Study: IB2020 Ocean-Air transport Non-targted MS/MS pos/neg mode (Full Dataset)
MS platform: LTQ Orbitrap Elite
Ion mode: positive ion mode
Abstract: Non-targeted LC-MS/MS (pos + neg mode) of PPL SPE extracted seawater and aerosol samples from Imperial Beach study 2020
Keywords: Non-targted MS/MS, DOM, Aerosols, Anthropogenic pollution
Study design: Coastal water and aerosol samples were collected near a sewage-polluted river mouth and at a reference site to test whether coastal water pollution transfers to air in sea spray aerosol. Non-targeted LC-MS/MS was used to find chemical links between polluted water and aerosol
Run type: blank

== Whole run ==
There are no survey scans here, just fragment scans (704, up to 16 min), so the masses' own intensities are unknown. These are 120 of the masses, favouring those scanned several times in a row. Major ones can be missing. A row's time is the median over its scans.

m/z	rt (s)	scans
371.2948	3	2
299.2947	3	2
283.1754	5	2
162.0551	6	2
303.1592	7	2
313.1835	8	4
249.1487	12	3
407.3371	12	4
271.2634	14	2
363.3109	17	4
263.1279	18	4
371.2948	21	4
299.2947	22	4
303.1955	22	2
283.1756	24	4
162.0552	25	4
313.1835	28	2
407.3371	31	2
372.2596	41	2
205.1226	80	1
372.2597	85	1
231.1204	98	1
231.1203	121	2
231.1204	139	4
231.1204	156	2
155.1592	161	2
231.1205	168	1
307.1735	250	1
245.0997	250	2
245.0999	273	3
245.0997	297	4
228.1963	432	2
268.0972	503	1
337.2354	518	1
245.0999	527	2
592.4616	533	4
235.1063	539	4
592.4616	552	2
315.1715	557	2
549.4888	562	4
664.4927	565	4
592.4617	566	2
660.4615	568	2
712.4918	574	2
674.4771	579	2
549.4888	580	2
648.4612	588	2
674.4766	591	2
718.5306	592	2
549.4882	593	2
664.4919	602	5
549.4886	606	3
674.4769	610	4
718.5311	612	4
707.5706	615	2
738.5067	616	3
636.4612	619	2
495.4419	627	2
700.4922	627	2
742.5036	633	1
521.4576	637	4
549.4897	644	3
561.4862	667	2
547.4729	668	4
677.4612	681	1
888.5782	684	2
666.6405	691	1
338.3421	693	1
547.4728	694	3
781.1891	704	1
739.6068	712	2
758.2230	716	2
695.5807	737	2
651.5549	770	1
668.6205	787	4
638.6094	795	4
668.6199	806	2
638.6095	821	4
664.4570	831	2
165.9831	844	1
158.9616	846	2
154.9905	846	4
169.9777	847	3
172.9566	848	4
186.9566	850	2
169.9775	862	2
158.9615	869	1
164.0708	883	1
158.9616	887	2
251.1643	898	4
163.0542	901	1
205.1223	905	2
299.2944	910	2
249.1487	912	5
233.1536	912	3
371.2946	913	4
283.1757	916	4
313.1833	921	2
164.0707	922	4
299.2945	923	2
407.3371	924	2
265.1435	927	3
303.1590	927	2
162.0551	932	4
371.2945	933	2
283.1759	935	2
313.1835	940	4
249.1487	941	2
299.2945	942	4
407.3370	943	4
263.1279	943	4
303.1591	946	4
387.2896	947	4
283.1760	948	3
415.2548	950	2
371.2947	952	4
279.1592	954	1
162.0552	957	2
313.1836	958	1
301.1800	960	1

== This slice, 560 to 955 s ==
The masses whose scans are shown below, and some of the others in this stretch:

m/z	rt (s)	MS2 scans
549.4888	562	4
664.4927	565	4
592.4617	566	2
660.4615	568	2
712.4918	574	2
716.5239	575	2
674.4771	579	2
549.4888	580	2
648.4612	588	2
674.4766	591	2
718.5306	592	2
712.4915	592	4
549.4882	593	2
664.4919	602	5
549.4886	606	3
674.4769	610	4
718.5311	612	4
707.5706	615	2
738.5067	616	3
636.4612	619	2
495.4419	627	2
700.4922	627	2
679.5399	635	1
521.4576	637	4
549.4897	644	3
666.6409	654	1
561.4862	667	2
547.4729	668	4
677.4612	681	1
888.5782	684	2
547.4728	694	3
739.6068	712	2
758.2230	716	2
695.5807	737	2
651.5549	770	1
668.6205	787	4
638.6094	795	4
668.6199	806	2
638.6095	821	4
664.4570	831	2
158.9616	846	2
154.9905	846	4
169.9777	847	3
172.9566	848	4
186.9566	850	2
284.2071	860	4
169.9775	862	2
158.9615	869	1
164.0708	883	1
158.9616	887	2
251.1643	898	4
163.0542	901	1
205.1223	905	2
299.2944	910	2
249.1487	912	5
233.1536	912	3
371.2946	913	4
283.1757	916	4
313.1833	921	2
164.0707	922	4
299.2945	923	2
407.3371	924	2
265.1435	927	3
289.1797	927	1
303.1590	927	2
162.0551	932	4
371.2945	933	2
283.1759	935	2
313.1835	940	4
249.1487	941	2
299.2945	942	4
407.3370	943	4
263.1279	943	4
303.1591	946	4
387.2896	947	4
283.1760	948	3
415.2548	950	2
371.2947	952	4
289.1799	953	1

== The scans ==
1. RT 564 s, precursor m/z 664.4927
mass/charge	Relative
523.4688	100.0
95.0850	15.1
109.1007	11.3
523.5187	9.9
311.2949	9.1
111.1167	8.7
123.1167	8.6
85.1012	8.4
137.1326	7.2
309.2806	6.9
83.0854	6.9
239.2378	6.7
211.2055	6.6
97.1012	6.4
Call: Fragments are those of a phosphatidylethanolamine. Mass fits PE 30:0, C35H70NO8P, as [M+H]+. Only the total of carbons and double bonds is known.
Fragment ions: 523.4688: C33H63O4+; 211.2055: C14H27O+; 137.1326: C10H17+; 123.1167: C9H15+; 111.1167: C8H15+; 109.1007: C8H13+; 97.1012: C7H13+; 95.0850: C7H11+; 85.1012: C6H13+; 83.0854: C6H11+

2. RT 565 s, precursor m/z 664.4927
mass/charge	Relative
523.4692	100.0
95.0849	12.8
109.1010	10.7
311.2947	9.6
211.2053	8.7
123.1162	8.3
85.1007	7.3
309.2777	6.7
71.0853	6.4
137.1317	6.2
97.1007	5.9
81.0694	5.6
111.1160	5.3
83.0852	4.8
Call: Lipid: PE 30:0 (C35H70NO8P, [M+H]+).
Fragment ions: 523.4692: C33H63O4+; 309.2777: C20H37O2+; 211.2053: C14H27O+; 137.1317: C10H17+; 123.1162: C9H15+; 111.1160: C8H15+; 109.1010: C8H13+; 97.1007: C7H13+; 95.0849: C7H11+; 85.1007: C6H13+; 83.0852: C6H11+; 81.0694: C6H9+; 71.0853: C5H11+

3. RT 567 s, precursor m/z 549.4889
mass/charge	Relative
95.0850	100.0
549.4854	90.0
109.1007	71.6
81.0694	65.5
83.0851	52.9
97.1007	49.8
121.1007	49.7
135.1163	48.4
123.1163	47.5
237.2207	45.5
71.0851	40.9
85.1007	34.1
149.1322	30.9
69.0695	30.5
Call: The ion is C35H65O4+. Confidence 1.00. Likely class: Glycerolipids.
Fragment ions: 549.4854: C35H65O4+ (precursor); 237.2207: C16H29O+; 149.1322: C11H17+; 135.1163: C10H15+; 123.1163: C9H15+; 121.1007: C9H13+; 109.1007: C8H13+; 97.1007: C7H13+; 95.0850: C7H11+; 85.1007: C6H13+; 83.0851: C6H11+; 81.0694: C6H9+; 71.0851: C5H11+; 69.0695: C5H9+

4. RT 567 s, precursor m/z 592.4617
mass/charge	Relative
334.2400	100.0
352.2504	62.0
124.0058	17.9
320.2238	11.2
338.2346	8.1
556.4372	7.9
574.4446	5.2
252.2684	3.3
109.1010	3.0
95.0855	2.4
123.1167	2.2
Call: Ion C32H66NO6S+, likely [M+H]+ of C32H65NO6S; structure open. Confidence 0.96. Likely class: Fatty Acyls.
Fragment ions: 556.4372: C32H62NO4S+ (2 H2O lost); 352.2504: C17H38NO4S+; 338.2346: C16H36NO4S+; 334.2400: C17H36NO3S+; 320.2238: C16H34NO3S+; 124.0058: C2H6NO3S+
Structure candidates for C32H65NO6S [M+H]+, most likely first: CC(C)CCCCCCCCCCCC(O)C(CS(=O)(=O)O)NC(=O)C(O)CCCCCCCCCCC(C)C: 23%; CCCCCCCCCCCCCCC(O)C(CS(=O)(=O)O)NC(=O)C(O)CCCCCCCCCCCCC: 3%; not listed: 74%

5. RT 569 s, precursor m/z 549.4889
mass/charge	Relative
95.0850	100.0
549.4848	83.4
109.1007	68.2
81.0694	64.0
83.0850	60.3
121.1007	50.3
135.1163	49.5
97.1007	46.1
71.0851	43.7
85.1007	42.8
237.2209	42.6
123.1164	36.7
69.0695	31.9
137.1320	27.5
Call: The ion is C35H65O4+. Confidence 1.00. Likely class: Glycerolipids.
Fragment ions: 549.4848: C35H65O4+ (precursor); 237.2209: C16H29O+; 137.1320: C10H17+; 135.1163: C10H15+; 123.1164: C9H15+; 121.1007: C9H13+; 109.1007: C8H13+; 97.1007: C7H13+; 95.0850: C7H11+; 85.1007: C6H13+; 83.0850: C6H11+; 81.0694: C6H9+; 71.0851: C5H11+; 69.0695: C5H9+

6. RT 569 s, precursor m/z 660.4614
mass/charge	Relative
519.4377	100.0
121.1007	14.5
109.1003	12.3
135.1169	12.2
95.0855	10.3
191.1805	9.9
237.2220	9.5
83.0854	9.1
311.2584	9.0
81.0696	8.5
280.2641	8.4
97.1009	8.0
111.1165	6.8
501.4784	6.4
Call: [M+H]+ of PE 30:2, C35H66NO8P (rule-based lipid annotation). Sum composition; the individual chains are not resolved.
Fragment ions: 519.4377: C33H59O4+; 135.1169: C10H15+; 121.1007: C9H13+; 111.1165: C8H15+; 109.1003: C8H13+; 97.1009: C7H13+; 95.0855: C7H11+; 83.0854: C6H11+; 81.0696: C6H9+

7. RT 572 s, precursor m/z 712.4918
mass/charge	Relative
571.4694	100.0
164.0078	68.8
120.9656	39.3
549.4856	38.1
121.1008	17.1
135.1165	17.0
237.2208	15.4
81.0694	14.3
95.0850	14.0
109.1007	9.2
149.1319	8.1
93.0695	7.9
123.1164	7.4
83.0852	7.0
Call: PE 34:4, C39H70NO8P, [M+H]+; phosphatidylethanolamine by its class-specific fragments.
Fragment ions: 571.4694: C37H63O4+; 549.4856: C35H65O4+; 237.2208: C16H29O+; 149.1319: C11H17+; 135.1165: C10H15+; 123.1164: C9H15+; 121.1008: C9H13+; 109.1007: C8H13+; 95.0850: C7H11+; 93.0695: C7H9+; 83.0852: C6H11+; 81.0694: C6H9+

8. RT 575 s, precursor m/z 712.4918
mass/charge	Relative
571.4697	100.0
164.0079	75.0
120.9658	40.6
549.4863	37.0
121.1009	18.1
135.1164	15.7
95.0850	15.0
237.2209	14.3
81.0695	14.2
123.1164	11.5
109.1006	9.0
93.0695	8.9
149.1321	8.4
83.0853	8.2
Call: PE 34:4, C39H70NO8P, [M+H]+; phosphatidylethanolamine by its class-specific fragments. Sum composition; the individual chains are not resolved.
Fragment ions: 571.4697: C37H63O4+; 549.4863: C35H65O4+; 237.2209: C16H29O+; 149.1321: C11H17+; 135.1164: C10H15+; 123.1164: C9H15+; 121.1009: C9H13+; 109.1006: C8H13+; 95.0850: C7H11+; 93.0695: C7H9+; 83.0853: C6H11+; 81.0695: C6H9+

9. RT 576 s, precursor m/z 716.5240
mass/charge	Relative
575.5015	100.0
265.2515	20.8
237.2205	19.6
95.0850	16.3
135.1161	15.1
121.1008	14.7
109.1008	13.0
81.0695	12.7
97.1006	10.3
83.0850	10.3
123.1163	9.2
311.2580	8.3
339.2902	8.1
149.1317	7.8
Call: PE 34:2, C39H74NO8P, [M+H]+; phosphatidylethanolamine by its class-specific fragments.
Fragment ions: 575.5015: C37H67O4+; 265.2515: C18H33O+; 237.2205: C16H29O+; 149.1317: C11H17+; 135.1161: C10H15+; 123.1163: C9H15+; 121.1008: C9H13+; 109.1008: C8H13+; 97.1006: C7H13+; 95.0850: C7H11+; 83.0850: C6H11+; 81.0695: C6H9+

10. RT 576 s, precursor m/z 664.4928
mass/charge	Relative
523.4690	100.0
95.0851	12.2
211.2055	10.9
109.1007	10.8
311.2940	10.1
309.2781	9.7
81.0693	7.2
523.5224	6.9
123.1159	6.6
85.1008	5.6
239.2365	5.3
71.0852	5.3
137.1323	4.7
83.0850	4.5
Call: PE 30:0, C35H70NO8P, [M+H]+; phosphatidylethanolamine by its class-specific fragments.
Fragment ions: 523.4690: C33H63O4+; 311.2940: C20H39O2+; 309.2781: C20H37O2+; 239.2365: C16H31O+; 211.2055: C14H27O+; 137.1323: C10H17+; 123.1159: C9H15+; 109.1007: C8H13+; 95.0851: C7H11+; 85.1008: C6H13+; 83.0850: C6H11+; 81.0693: C6H9+; 71.0852: C5H11+

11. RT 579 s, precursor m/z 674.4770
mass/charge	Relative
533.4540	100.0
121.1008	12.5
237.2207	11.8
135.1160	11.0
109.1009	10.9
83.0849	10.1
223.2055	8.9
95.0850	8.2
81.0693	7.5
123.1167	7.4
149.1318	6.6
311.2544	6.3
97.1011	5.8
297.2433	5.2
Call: PE 31:2, C36H68NO8P, [M+H]+; phosphatidylethanolamine by its class-specific fragments.
Fragment ions: 533.4540: C34H61O4+; 237.2207: C16H29O+; 223.2055: C15H27O+; 149.1318: C11H17+; 135.1160: C10H15+; 123.1167: C9H15+; 121.1008: C9H13+; 109.1009: C8H13+; 97.1011: C7H13+; 95.0850: C7H11+; 83.0849: C6H11+; 81.0693: C6H9+

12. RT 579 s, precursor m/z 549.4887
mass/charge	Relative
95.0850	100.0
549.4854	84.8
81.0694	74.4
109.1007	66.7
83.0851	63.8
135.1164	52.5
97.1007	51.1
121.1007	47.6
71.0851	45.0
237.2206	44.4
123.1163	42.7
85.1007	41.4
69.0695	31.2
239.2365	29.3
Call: Ion C35H65O4+, likely [M+H-H2O]+ of C35H66O5; structure open. Confidence 0.90. Likely class: Glycerolipids.
Fragment ions: 549.4854: C35H65O4+ (precursor); 239.2365: C16H31O+; 237.2206: C16H29O+; 135.1164: C10H15+; 123.1163: C9H15+; 121.1007: C9H13+; 109.1007: C8H13+; 97.1007: C7H13+; 95.0850: C7H11+; 85.1007: C6H13+; 83.0851: C6H11+; 81.0694: C6H9+; 71.0851: C5H11+; 69.0695: C5H9+

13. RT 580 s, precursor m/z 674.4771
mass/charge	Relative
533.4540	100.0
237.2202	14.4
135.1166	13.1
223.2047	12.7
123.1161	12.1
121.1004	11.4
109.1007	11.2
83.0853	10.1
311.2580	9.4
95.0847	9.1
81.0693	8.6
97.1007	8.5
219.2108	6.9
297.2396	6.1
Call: Fragments are those of a phosphatidylethanolamine. Mass fits PE 31:2, C36H68NO8P, as [M+H]+. Sum composition; the individual chains are not resolved.
Fragment ions: 533.4540: C34H61O4+; 237.2202: C16H29O+; 223.2047: C15H27O+; 135.1166: C10H15+; 123.1161: C9H15+; 121.1004: C9H13+; 109.1007: C8H13+; 97.1007: C7H13+; 95.0847: C7H11+; 83.0853: C6H11+; 81.0693: C6H9+

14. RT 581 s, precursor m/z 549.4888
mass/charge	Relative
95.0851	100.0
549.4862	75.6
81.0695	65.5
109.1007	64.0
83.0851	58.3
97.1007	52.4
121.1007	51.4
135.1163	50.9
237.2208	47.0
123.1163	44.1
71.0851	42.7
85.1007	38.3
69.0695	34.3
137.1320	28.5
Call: The ion is C35H65O4+. Confidence 1.00. Likely class: Glycerolipids.
Fragment ions: 549.4862: C35H65O4+ (precursor); 237.2208: C16H29O+; 137.1320: C10H17+; 135.1163: C10H15+; 123.1163: C9H15+; 121.1007: C9H13+; 109.1007: C8H13+; 97.1007: C7H13+; 95.0851: C7H11+; 85.1007: C6H13+; 83.0851: C6H11+; 81.0695: C6H9+; 71.0851: C5H11+; 69.0695: C5H9+

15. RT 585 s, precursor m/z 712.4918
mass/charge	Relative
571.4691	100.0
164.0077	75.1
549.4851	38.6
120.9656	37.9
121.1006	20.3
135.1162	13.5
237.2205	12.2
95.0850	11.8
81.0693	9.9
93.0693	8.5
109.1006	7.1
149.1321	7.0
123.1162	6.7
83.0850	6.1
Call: Lipid: PE 34:4 (C39H70NO8P, [M+H]+). Sum composition; the individual chains are not resolved.
Fragment ions: 571.4691: C37H63O4+; 549.4851: C35H65O4+; 237.2205: C16H29O+; 149.1321: C11H17+; 135.1162: C10H15+; 123.1162: C9H15+; 121.1006: C9H13+; 109.1006: C8H13+; 95.0850: C7H11+; 93.0693: C7H9+; 83.0850: C6H11+; 81.0693: C6H9+

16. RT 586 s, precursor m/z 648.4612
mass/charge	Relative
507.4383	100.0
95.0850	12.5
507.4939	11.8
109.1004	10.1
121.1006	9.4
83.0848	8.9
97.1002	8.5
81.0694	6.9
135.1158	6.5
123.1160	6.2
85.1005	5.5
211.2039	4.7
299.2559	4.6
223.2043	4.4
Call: Level 3: PE 29:1 | C34H66NO8P | [M+H]+.
Fragment ions: 507.4383: C32H59O4+; 299.2559: C18H35O3+; 223.2043: C15H27O+; 211.2039: C14H27O+; 135.1158: C10H15+; 123.1160: C9H15+; 121.1006: C9H13+; 109.1004: C8H13+; 97.1002: C7H13+; 95.0850: C7H11+; 85.1005: C6H13+; 83.0848: C6H11+; 81.0694: C6H9+

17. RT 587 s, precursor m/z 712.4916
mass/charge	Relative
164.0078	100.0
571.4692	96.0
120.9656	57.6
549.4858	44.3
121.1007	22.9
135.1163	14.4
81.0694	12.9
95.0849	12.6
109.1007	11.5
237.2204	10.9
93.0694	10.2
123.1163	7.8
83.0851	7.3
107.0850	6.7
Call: Level 3: PE 34:4 | C39H70NO8P | [M+H]+.
Fragment ions: 571.4692: C37H63O4+; 549.4858: C35H65O4+; 237.2204: C16H29O+; 135.1163: C10H15+; 123.1163: C9H15+; 121.1007: C9H13+; 109.1007: C8H13+; 107.0850: C8H11+; 95.0849: C7H11+; 93.0694: C7H9+; 83.0851: C6H11+; 81.0694: C6H9+

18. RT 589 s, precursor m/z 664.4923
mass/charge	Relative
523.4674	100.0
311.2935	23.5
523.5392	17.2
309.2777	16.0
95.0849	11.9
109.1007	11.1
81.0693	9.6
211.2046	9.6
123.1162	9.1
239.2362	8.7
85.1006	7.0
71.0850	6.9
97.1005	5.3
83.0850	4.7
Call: phosphatidylethanolamine; PE 30:0; C35H70NO8P; [M+H]+.
Fragment ions: 311.2935: C20H39O2+; 309.2777: C20H37O2+; 239.2362: C16H31O+; 211.2046: C14H27O+; 123.1162: C9H15+; 109.1007: C8H13+; 97.1005: C7H13+; 95.0849: C7H11+; 85.1006: C6H13+; 83.0850: C6H11+; 81.0693: C6H9+; 71.0850: C5H11+

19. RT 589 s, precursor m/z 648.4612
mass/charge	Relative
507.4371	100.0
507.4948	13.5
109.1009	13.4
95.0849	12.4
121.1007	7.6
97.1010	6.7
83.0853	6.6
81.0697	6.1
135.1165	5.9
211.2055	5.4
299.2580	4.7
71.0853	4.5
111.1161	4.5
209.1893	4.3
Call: Lipid: PE 29:1 (C34H66NO8P, [M+H]+). Sum composition; the individual chains are not resolved.
Fragment ions: 507.4371: C32H59O4+; 211.2055: C14H27O+; 209.1893: C14H25O+; 135.1165: C10H15+; 121.1007: C9H13+; 111.1161: C8H15+; 109.1009: C8H13+; 97.1010: C7H13+; 95.0849: C7H11+; 83.0853: C6H11+; 81.0697: C6H9+; 71.0853: C5H11+

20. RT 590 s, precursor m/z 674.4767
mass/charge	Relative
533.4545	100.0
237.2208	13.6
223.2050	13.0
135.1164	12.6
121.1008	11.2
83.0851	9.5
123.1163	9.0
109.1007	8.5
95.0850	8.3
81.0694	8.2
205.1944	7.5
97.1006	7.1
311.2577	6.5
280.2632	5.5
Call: Fragments are those of a phosphatidylethanolamine. Mass fits PE 31:2, C36H68NO8P, as [M+H]+.
Fragment ions: 533.4545: C34H61O4+; 311.2577: C19H35O3+; 280.2632: C18H34NO+; 237.2208: C16H29O+; 223.2050: C15H27O+; 205.1944: C15H25+; 135.1164: C10H15+; 123.1163: C9H15+; 121.1008: C9H13+; 109.1007: C8H13+; 97.1006: C7H13+; 95.0850: C7H11+; 83.0851: C6H11+; 81.0694: C6H9+

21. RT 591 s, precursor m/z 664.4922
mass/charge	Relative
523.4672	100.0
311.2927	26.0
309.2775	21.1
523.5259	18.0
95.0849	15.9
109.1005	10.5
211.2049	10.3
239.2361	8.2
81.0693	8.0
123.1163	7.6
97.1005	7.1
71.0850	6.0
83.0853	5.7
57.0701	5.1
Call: Fragments are those of a phosphatidylethanolamine. Mass fits PE 30:0, C35H70NO8P, as [M+H]+.
Fragment ions: 311.2927: C20H39O2+; 309.2775: C20H37O2+; 239.2361: C16H31O+; 211.2049: C14H27O+; 123.1163: C9H15+; 109.1005: C8H13+; 97.1005: C7H13+; 95.0849: C7H11+; 83.0853: C6H11+; 81.0693: C6H9+; 71.0850: C5H11+; 57.0701: C4H9+

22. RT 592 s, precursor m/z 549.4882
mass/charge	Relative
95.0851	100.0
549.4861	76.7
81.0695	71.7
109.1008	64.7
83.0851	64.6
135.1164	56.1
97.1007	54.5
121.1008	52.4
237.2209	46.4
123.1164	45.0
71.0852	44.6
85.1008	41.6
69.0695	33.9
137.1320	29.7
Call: Ion C35H65O4+, likely [M+H-H2O]+ of C35H66O5; structure open. Confidence 0.96. Likely class: Glycerolipids.
Fragment ions: 549.4861: C35H65O4+ (precursor); 237.2209: C16H29O+; 137.1320: C10H17+; 135.1164: C10H15+; 123.1164: C9H15+; 121.1008: C9H13+; 109.1008: C8H13+; 97.1007: C7H13+; 95.0851: C7H11+; 85.1008: C6H13+; 83.0851: C6H11+; 81.0695: C6H9+; 71.0852: C5H11+; 69.0695: C5H9+

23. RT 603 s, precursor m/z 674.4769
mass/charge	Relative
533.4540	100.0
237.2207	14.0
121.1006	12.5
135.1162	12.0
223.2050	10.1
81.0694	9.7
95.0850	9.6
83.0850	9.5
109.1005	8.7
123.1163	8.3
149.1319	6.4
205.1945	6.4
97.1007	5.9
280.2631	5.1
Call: Level 3: PE 31:2 | C36H68NO8P | [M+H]+. Sum composition; the individual chains are not resolved.
Fragment ions: 533.4540: C34H61O4+; 280.2631: C18H34NO+; 237.2207: C16H29O+; 223.2050: C15H27O+; 205.1945: C15H25+; 149.1319: C11H17+; 135.1162: C10H15+; 123.1163: C9H15+; 121.1006: C9H13+; 109.1005: C8H13+; 97.1007: C7H13+; 95.0850: C7H11+; 83.0850: C6H11+; 81.0694: C6H9+

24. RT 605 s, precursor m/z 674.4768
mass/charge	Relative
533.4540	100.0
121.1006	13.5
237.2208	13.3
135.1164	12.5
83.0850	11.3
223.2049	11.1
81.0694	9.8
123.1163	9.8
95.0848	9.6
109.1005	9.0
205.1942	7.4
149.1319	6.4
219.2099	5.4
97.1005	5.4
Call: Lipid: PE 31:2 (C36H68NO8P, [M+H]+). Sum composition; the individual chains are not resolved.
Fragment ions: 533.4540: C34H61O4+; 237.2208: C16H29O+; 223.2049: C15H27O+; 219.2099: C16H27+; 205.1942: C15H25+; 149.1319: C11H17+; 135.1164: C10H15+; 123.1163: C9H15+; 121.1006: C9H13+; 109.1005: C8H13+; 97.1005: C7H13+; 95.0848: C7H11+; 83.0850: C6H11+; 81.0694: C6H9+

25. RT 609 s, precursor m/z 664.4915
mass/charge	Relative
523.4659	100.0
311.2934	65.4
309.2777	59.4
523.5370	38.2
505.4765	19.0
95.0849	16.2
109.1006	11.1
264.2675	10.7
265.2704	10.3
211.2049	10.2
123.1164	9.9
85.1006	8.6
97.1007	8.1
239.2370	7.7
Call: The ion is C35H71NO8P+. Confidence 0.99. Likely class: Glycerophospholipids.
Fragment ions: 311.2934: C20H39O2+; 309.2777: C20H37O2+; 264.2675: C18H34N+; 211.2049: C14H27O+; 123.1164: C9H15+; 109.1006: C8H13+; 97.1007: C7H13+; 95.0849: C7H11+; 85.1006: C6H13+

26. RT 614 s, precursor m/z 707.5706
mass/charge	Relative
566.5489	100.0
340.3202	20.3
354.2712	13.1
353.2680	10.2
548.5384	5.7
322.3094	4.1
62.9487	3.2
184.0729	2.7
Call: Ion C38H80N2O7P+, likely [M+H]+ of C38H79N2O7P; structure open. Confidence 0.95. Likely class: Organic phosphoric acids and derivatives.
Fragment ions: 566.5489: C36H72NO3+; 548.5384: C36H70NO2+; 353.2680: C21H37O4+; 340.3202: C21H42NO2+; 322.3094: C21H40NO+

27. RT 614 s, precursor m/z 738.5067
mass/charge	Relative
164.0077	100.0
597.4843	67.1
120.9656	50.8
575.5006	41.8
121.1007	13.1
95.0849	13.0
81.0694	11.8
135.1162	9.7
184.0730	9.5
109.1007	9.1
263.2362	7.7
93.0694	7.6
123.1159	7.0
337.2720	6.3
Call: The ion is C39H74NNaO8P+. Confidence 0.93. Likely class: Glycerophospholipids.
Fragment ions: 575.5006: C37H67O4+; 337.2720: C21H37O3+; 263.2362: C18H31O+; 164.0077: C2H8NNaO4P+; 135.1162: C10H15+; 123.1159: C9H15+; 121.1007: C9H13+; 109.1007: C8H13+; 95.0849: C7H11+; 93.0694: C7H9+; 81.0694: C6H9+

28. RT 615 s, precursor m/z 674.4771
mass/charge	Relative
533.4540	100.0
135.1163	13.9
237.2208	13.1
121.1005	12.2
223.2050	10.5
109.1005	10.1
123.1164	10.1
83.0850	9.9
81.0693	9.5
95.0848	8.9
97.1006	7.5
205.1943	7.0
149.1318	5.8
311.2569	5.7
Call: PE 31:2, C36H68NO8P, [M+H]+; phosphatidylethanolamine by its class-specific fragments. Sum composition; the individual chains are not resolved.
Fragment ions: 533.4540: C34H61O4+; 311.2569: C19H35O3+; 237.2208: C16H29O+; 223.2050: C15H27O+; 205.1943: C15H25+; 149.1318: C11H17+; 135.1163: C10H15+; 123.1164: C9H15+; 121.1005: C9H13+; 109.1005: C8H13+; 97.1006: C7H13+; 95.0848: C7H11+; 83.0850: C6H11+; 81.0693: C6H9+

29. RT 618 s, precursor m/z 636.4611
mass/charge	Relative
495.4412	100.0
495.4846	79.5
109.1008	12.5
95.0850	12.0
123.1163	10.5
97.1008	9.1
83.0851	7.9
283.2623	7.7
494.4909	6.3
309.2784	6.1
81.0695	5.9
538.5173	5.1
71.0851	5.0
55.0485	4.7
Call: Level 3: PE 28:0 | C33H66NO8P | [M+H]+. Only the total of carbons and double bonds is known.
Fragment ions: 494.4909: C32H64NO2+; 309.2784: C20H37O2+; 283.2623: C18H35O2+; 123.1163: C9H15+; 109.1008: C8H13+; 97.1008: C7H13+; 95.0850: C7H11+; 83.0851: C6H11+; 81.0695: C6H9+; 71.0851: C5H11+

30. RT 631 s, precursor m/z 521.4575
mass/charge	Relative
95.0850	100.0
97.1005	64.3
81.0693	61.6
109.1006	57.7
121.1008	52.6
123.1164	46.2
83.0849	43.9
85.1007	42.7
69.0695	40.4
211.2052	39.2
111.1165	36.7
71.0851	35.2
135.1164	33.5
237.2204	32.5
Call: Candidate ion formulas, none certain: C33H61O4+, score 0.85. Under C33H61O4+: assigned ions: 237.2204 C16H29O+, 211.2052 C14H27O+, 135.1164 C10H15+, 123.1164 C9H15+, 121.1008 C9H13+, 111.1165 C8H15+, 109.1006 C8H13+, 97.1005 C7H13+, 95.0850 C7H11+, 85.1007 C6H13+, 83.0849 C6H11+, 81.0693 C6H9+, 71.0851 C5H11+, 69.0695 C5H9+.

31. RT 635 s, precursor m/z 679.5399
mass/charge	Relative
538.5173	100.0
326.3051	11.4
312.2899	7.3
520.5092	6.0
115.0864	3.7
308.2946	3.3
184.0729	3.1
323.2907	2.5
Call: Mass differences fit C2H8NO4P to 538.5173. Candidate ion formulas, none certain: C36H76N2O7P+, score 0.22.

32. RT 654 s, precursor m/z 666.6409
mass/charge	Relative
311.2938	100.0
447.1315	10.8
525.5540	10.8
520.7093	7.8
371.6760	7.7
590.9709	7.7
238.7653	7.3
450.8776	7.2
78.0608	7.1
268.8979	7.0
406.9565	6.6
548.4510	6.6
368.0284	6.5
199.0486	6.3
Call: Tentative composition C42H84NO4+. Confidence 0.80.
Fragment ions: 311.2938: C20H39O2+
Structure candidates for C42H84NO4 [M]+, most likely first: dimethylbis[2-(octadecanoyloxy)ethyl]azanium, CCCCCCCCCCCCCCCCCC(=O)OCC[N+](C)(C)CCOC(=O)CCCCCCCCCCCCCCCCC: 10%; not listed: 90%

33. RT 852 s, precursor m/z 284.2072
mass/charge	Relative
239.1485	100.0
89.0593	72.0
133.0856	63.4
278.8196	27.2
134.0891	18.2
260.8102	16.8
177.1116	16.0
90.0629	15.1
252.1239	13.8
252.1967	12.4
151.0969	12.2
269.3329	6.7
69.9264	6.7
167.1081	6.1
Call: Tentative composition C12H30NO6+. The call may need more than this one scan. Confidence 0.68.
Fragment ions: 239.1485: C10H23O6+ (C2H7N lost); 133.0856: C6H13O3+; 89.0593: C4H9O2+

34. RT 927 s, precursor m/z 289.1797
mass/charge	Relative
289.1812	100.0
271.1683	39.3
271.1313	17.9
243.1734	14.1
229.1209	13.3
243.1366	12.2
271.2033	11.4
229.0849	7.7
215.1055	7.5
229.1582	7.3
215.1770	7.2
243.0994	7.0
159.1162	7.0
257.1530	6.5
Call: Mass differences fit H2O to 271.1683, CH2O2 to 243.1734, C2H6O to 243.1366, C2H4O2 to 229.1582. Small ions: 159.1162 C12H15+.

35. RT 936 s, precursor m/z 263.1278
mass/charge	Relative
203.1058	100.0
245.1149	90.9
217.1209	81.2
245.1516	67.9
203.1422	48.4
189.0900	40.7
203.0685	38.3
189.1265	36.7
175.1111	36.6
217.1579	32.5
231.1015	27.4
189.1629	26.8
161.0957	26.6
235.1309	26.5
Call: Mass differences fit H2O to 245.1149, CH2O2 to 217.1209, C2H4O2 to 203.1058, C2H2O3 to 189.1265.

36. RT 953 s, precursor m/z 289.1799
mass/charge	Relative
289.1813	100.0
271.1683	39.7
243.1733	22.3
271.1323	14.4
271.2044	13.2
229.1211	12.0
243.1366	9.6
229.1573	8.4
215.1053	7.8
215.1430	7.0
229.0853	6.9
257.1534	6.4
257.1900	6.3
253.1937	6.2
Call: Mass differences fit H2O to 271.1683, CH2O2 to 243.1733, C2H6O to 243.1366, C2H4O2 to 229.1573.

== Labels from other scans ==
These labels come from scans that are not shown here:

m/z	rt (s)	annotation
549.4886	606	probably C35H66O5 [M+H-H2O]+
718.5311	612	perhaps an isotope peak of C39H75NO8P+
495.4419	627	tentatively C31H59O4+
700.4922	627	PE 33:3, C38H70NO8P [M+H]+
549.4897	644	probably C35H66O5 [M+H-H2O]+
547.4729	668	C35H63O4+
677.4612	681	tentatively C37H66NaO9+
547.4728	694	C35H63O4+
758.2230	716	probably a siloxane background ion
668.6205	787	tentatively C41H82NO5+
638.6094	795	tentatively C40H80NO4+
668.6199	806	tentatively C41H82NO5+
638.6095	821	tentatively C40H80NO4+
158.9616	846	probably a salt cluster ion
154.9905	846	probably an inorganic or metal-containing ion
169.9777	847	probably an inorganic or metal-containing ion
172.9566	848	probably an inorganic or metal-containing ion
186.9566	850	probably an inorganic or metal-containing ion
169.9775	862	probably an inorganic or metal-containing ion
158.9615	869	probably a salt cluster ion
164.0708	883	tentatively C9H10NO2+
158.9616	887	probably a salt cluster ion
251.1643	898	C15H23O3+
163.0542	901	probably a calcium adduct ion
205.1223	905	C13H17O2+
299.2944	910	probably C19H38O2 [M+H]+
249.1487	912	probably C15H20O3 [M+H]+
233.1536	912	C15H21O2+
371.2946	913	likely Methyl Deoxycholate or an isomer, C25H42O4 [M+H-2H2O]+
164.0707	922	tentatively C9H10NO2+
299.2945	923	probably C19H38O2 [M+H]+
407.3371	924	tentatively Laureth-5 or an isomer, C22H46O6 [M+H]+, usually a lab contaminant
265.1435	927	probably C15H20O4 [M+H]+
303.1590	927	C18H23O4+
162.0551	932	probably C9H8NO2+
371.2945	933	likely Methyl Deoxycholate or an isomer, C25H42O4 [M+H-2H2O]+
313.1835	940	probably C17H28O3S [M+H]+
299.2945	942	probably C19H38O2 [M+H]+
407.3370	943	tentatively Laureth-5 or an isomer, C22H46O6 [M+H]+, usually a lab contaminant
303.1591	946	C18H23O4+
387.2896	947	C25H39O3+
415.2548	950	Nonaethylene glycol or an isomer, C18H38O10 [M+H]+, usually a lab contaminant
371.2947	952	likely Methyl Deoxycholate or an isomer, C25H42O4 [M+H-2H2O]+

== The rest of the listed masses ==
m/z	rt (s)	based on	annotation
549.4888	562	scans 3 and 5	C35H65O4+
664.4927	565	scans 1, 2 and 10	PE 30:0, C35H70NO8P [M+H]+
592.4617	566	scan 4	probably C32H65NO6S [M+H]+
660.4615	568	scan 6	PE 30:2, C35H66NO8P [M+H]+
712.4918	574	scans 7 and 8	PE 34:4, C39H70NO8P [M+H]+
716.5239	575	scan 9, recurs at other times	PE 34:2, C39H74NO8P [M+H]+ (perhaps background, or a peak's tail)
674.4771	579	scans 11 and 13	PE 31:2, C36H68NO8P [M+H]+
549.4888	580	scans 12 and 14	probably C35H66O5 [M+H-H2O]+
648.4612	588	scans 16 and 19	PE 29:1, C34H66NO8P [M+H]+
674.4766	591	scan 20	PE 31:2, C36H68NO8P [M+H]+
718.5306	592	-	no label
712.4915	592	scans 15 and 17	PE 34:4, C39H70NO8P [M+H]+
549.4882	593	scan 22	probably C35H66O5 [M+H-H2O]+
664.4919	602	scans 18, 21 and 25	PE 30:0, C35H70NO8P [M+H]+
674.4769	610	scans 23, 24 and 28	PE 31:2, C36H68NO8P [M+H]+
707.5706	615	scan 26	probably C38H79N2O7P [M+H]+
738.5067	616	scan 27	C39H74NNaO8P+
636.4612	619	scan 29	PE 28:0, C33H66NO8P [M+H]+
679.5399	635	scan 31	no label
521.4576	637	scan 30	no label
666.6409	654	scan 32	tentatively C42H84NO4+
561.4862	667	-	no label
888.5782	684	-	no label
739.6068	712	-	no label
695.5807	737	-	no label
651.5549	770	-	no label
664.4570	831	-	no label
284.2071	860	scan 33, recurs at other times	tentatively C12H30NO6+ (perhaps background, or a peak's tail)
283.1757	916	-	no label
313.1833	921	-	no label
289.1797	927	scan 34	no label
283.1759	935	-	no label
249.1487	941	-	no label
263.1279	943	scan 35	no label
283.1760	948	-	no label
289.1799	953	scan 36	no label